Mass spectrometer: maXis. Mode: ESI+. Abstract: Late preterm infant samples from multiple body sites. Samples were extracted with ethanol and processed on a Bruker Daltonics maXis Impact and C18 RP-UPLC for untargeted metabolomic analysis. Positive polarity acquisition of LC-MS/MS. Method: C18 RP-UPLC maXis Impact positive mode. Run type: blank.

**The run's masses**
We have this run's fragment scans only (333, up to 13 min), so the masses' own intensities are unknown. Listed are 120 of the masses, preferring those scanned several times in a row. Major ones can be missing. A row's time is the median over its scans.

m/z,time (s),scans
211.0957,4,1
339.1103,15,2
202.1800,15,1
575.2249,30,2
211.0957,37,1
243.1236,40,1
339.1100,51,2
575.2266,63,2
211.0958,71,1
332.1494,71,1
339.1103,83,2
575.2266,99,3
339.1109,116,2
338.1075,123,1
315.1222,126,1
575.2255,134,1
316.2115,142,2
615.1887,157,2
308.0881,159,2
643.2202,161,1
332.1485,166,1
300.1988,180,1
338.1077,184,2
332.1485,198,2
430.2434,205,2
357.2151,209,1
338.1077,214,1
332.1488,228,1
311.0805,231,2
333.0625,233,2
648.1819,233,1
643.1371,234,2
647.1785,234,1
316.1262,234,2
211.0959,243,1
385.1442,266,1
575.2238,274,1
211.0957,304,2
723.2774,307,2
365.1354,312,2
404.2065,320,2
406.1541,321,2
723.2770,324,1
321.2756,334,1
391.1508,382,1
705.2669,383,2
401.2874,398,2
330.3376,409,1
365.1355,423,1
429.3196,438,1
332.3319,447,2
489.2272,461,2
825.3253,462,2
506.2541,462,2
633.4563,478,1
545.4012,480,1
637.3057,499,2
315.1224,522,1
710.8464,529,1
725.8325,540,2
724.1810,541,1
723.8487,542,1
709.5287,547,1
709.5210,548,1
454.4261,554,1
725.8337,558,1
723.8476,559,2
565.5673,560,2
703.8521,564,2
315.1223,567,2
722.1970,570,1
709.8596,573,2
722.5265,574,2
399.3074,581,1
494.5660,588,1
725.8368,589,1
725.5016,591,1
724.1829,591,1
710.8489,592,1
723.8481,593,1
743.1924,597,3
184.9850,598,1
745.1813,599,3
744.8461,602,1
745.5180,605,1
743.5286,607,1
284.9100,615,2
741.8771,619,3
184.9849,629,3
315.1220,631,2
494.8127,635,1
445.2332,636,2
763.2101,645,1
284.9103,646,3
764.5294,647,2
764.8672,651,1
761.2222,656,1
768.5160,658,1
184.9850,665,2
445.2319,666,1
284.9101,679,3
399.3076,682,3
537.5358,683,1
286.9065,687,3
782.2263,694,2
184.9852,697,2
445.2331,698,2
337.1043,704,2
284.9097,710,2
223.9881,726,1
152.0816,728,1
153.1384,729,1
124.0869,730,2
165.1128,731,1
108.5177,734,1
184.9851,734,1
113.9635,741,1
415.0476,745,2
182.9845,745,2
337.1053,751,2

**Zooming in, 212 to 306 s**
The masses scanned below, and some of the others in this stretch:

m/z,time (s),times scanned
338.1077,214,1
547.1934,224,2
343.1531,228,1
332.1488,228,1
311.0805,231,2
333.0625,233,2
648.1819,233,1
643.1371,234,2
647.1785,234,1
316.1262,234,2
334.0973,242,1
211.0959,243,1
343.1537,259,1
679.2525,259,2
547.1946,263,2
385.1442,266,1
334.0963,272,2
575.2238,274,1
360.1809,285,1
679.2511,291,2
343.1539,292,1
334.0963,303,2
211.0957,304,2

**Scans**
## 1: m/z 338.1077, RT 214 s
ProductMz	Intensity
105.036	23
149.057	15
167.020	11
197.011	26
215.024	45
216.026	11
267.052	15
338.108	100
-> Best ion formula, uncertain: C18H18NaO5+. What was isolated is the M+1 isotope of that ion.

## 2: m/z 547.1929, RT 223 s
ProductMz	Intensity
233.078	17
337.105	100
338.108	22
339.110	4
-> Tentative formulas, best first: C26H31N2O11+, score 0.11. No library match.

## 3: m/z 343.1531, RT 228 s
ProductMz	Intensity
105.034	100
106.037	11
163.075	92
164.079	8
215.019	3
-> [M+H]+ of C20H22O5; best candidate, uncertain: Di(propylene glycol) dibenzoate, CC(COCC(C)OC(=O)c1ccccc1)OC(=O)c1ccccc1. Confidence 0.61.
Possible structures for C20H22O5 [M+H]+ (probability):
  Di(propylene glycol) dibenzoate, CC(COCC(C)OC(=O)c1ccccc1)OC(=O)c1ccccc1, p=61%
  2-(2-benzoyloxypropoxy)propyl benzoate, CC(COC(=O)c1ccccc1)OCC(C)OC(=O)c1ccccc1, p=11%
  3-(3-benzoyloxypropoxy)propyl benzoate, O=C(OCCCOCCCOC(=O)c1ccccc1)c1ccccc1, p=10%
  2-(1-benzoyloxypropan-2-yloxy)propyl benzoate, CC(COC(=O)c1ccccc1)OC(C)COC(=O)c1ccccc1, p=9%
  other, p=9%
Peak assignments:
  105.034 C7H5O+
  163.075 C10H11O2+

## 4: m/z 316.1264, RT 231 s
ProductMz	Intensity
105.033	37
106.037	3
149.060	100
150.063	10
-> [M+H]+ of C18H18O5, probably Diethylene glycol dibenzoate, O=C(OCCOCCOC(=O)c1ccccc1)c1ccccc1. What was isolated is the M+1 isotope of that ion. Confidence 0.77.

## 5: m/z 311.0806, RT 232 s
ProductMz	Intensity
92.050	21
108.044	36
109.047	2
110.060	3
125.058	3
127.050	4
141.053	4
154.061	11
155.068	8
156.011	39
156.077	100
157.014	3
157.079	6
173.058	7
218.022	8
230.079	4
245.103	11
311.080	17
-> [M+H]+ of C12H14N4O4S, probably Sulfadimethoxine, COc1cc(NS(=O)(=O)c2ccc(N)cc2)nc(OC)n1. Confidence 0.79. Likely class: Benzene and substituted derivatives.
Possible structures for C12H14N4O4S [M+H]+ (probability):
  Sulfadimethoxine, COc1cc(NS(=O)(=O)c2ccc(N)cc2)nc(OC)n1, p=79%
  sulphamoprine, COc1cc(OC)nc(NS(=O)(=O)c2ccc(N)cc2)n1, p=9%
  Sulfadoxine, COc1ncnc(NS(=O)(=O)c2ccc(N)cc2)c1OC, p=5%
  other, p=7%
Peak assignments:
  92.050 C6H6N+
  108.044 C6H6NO+
  154.061 C6H8N3O2+
  156.011 C6H6NO2S+
  156.077 C6H10N3O2+
  245.103 C12H13N4O2+ loss of H2O2S
  311.080 C12H15N4O4S+ (precursor)

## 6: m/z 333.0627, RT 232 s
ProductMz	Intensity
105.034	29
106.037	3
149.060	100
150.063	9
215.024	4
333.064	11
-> Elutes with scan 5, and the two masses fit one molecule, C12H14N4O4S, as [M+H]+ there and [M+Na]+ here. [M+Na]+ of C12H14N4O4S, probably Sulfadimethoxine, COc1cc(NS(=O)(=O)c2ccc(N)cc2)nc(OC)n1. Another ion of the same compound would help confirm this. Confidence 0.74.
Peak assignments:
  105.034 C7H5O+
  149.060 C9H9O2+
  333.064 C12H14N4NaO4S+ (precursor)

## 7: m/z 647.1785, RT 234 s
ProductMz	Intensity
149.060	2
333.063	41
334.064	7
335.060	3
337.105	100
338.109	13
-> Tentative formulas, best first: C27H35O18+, score 0.17; C34H31O13+, score 0.12. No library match.

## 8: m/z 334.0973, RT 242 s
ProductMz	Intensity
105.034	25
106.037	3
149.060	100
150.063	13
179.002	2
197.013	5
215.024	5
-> Formula: undetermined. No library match.

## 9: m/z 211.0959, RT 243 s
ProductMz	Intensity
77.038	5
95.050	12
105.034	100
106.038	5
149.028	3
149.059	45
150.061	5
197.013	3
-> [M+H]+ of C11H14O4, probably 2-(2-Hydroxyethoxy)ethyl benzoate, O=C(OCCOCCO)c1ccccc1. Confidence 0.75.
Possible structures for C11H14O4 [M+H]+ (probability):
  2-(2-Hydroxyethoxy)ethyl benzoate, O=C(OCCOCCO)c1ccccc1, p=75%
  other, p=25%
Peak assignments:
  77.038 C6H5+ phenyl
  95.050 C6H7O+
  105.034 C7H5O+ benzoyl
  149.059 C9H9O2+ loss of C2H6O2

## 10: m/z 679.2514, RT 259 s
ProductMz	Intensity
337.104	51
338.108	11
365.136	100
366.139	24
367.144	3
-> Tentative formulas, best first: C40H39O10+, score 0.13. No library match.

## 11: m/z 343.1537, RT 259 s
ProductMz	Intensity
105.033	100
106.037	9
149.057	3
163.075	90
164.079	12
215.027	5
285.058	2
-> [M+H]+ of C20H22O5; best candidate, uncertain: Di(propylene glycol) dibenzoate, CC(COCC(C)OC(=O)c1ccccc1)OC(=O)c1ccccc1. Confidence 0.61.
Possible structures for C20H22O5 [M+H]+ (probability):
  Di(propylene glycol) dibenzoate, CC(COCC(C)OC(=O)c1ccccc1)OC(=O)c1ccccc1, p=61%
  2-(2-benzoyloxypropoxy)propyl benzoate, CC(COC(=O)c1ccccc1)OCC(C)OC(=O)c1ccccc1, p=11%
  3-(3-benzoyloxypropoxy)propyl benzoate, O=C(OCCCOCCCOC(=O)c1ccccc1)c1ccccc1, p=10%
  2-(1-benzoyloxypropan-2-yloxy)propyl benzoate, CC(COC(=O)c1ccccc1)OC(C)COC(=O)c1ccccc1, p=9%
  other, p=9%
Peak assignments:
  105.033 C7H5O+
  163.075 C10H11O2+

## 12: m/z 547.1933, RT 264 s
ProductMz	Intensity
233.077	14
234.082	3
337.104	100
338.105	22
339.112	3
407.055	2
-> Tentative formulas, best first: C26H31N2O11+, score 0.12. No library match.

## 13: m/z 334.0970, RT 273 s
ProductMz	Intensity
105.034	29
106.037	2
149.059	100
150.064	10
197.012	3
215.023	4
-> Formula: undetermined. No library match.

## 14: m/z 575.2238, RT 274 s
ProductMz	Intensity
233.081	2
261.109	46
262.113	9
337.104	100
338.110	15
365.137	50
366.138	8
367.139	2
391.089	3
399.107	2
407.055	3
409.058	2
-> Best ion formula, uncertain: C31H36NaO9+. Confidence 0.60.
Peak assignments:
  261.109 C13H18NaO4+

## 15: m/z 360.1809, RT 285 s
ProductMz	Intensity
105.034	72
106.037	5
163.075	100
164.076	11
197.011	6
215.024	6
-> [M+NH4]+ of C20H22O5; best candidate, uncertain: Di(propylene glycol) dibenzoate, CC(COCC(C)OC(=O)c1ccccc1)OC(=O)c1ccccc1. Confidence 0.63.
Possible structures for C20H22O5 [M+NH4]+ (probability):
  Di(propylene glycol) dibenzoate, CC(COCC(C)OC(=O)c1ccccc1)OC(=O)c1ccccc1, p=63%
  2-(2-benzoyloxypropoxy)propyl benzoate, CC(COC(=O)c1ccccc1)OCC(C)OC(=O)c1ccccc1, p=14%
  2-(1-benzoyloxypropan-2-yloxy)propyl benzoate, CC(COC(=O)c1ccccc1)OC(C)COC(=O)c1ccccc1, p=6%
  3-(3-benzoyloxypropoxy)propyl benzoate, O=C(OCCCOCCCOC(=O)c1ccccc1)c1ccccc1, p=4%
  other, p=13%
Peak assignments:
  105.034 C7H5O+
  163.075 C10H11O2+

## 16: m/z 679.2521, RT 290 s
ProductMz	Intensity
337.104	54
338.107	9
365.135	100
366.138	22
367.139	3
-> Tentative formulas, best first: C40H39O10+, score 0.14. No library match.

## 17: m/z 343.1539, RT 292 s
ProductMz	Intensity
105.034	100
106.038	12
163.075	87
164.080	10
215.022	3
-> [M+H]+ of C20H22O5; best candidate, uncertain: Di(propylene glycol) dibenzoate, CC(COCC(C)OC(=O)c1ccccc1)OC(=O)c1ccccc1. Confidence 0.61.
Possible structures for C20H22O5 [M+H]+ (probability):
  Di(propylene glycol) dibenzoate, CC(COCC(C)OC(=O)c1ccccc1)OC(=O)c1ccccc1, p=61%
  2-(2-benzoyloxypropoxy)propyl benzoate, CC(COC(=O)c1ccccc1)OCC(C)OC(=O)c1ccccc1, p=11%
  3-(3-benzoyloxypropoxy)propyl benzoate, O=C(OCCCOCCCOC(=O)c1ccccc1)c1ccccc1, p=10%
  2-(1-benzoyloxypropan-2-yloxy)propyl benzoate, CC(COC(=O)c1ccccc1)OC(C)COC(=O)c1ccccc1, p=9%
  other, p=9%
Peak assignments:
  105.034 C7H5O+
  163.075 C10H11O2+

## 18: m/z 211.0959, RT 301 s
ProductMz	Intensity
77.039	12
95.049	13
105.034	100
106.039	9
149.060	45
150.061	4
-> [M+H]+ of C11H14O4, probably 2-(2-Hydroxyethoxy)ethyl benzoate, O=C(OCCOCCO)c1ccccc1. Confidence 0.75.
Possible structures for C11H14O4 [M+H]+ (probability):
  2-(2-Hydroxyethoxy)ethyl benzoate, O=C(OCCOCCO)c1ccccc1, p=75%
  other, p=25%
Peak assignments:
  77.039 C6H5+ phenyl
  95.049 C6H7O+
  105.034 C7H5O+ benzoyl
  149.060 C9H9O2+ loss of C2H6O2

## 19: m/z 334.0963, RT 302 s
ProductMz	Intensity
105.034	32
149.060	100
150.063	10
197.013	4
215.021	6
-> Tentative formulas, best first: C15H17N3O4P+, score 0.09. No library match.

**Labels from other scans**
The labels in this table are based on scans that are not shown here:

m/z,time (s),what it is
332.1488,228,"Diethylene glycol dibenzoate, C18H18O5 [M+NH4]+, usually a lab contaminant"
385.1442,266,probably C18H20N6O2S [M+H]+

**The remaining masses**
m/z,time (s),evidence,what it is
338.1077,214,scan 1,perhaps an isotope peak of C18H18NaO5+
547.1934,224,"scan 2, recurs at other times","not assigned (perhaps background, or a peak's tail)"
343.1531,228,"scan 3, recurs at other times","tentatively Di(propylene glycol) dibenzoate, C20H22O5 [M+H]+, usually a lab contaminant (perhaps background, or a peak's tail)"
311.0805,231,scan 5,"likely Sulfadimethoxine, C12H14N4O4S [M+H]+, often an added standard"
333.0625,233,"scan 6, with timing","probably [M+Na]+ of the molecule that gives 311.0805 (likely Sulfadimethoxine), often an added standard"
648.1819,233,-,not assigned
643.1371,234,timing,"probably [2M+Na]+ of the molecule that gives 311.0805 (likely Sulfadimethoxine), often an added standard"
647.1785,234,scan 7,not assigned
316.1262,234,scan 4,perhaps an isotope peak of C18H19O5+
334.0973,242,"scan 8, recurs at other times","not assigned (perhaps background, or a peak's tail)"
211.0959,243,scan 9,"likely 2-(2-Hydroxyethoxy)ethyl benzoate, C11H14O4 [M+H]+, usually a lab contaminant"
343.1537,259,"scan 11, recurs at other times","tentatively Di(propylene glycol) dibenzoate, C20H22O5 [M+H]+, usually a lab contaminant (perhaps background, or a peak's tail)"
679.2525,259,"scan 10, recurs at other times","not assigned (perhaps background, or a peak's tail)"
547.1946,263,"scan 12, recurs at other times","not assigned (perhaps background, or a peak's tail)"
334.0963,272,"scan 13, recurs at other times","not assigned (perhaps background, or a peak's tail)"
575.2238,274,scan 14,tentatively C31H36NaO9+
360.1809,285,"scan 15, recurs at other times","tentatively Di(propylene glycol) dibenzoate, C20H22O5 [M+NH4]+, usually a lab contaminant (perhaps background, or a peak's tail)"
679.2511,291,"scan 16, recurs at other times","not assigned (perhaps background, or a peak's tail)"
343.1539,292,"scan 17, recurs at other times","tentatively Di(propylene glycol) dibenzoate, C20H22O5 [M+H]+, usually a lab contaminant (perhaps background, or a peak's tail)"
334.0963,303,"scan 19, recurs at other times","not assigned (perhaps background, or a peak's tail)"
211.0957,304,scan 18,"likely 2-(2-Hydroxyethoxy)ethyl benzoate, C11H14O4 [M+H]+, usually a lab contaminant"

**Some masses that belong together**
- At 231 s, 3 masses probably come from one molecule, likely Sulfadimethoxine (C12H14N4O4S), often an added standard: 311.0805 [M+H]+, 333.0625 [M+Na]+ and 643.1371 [2M+Na]+.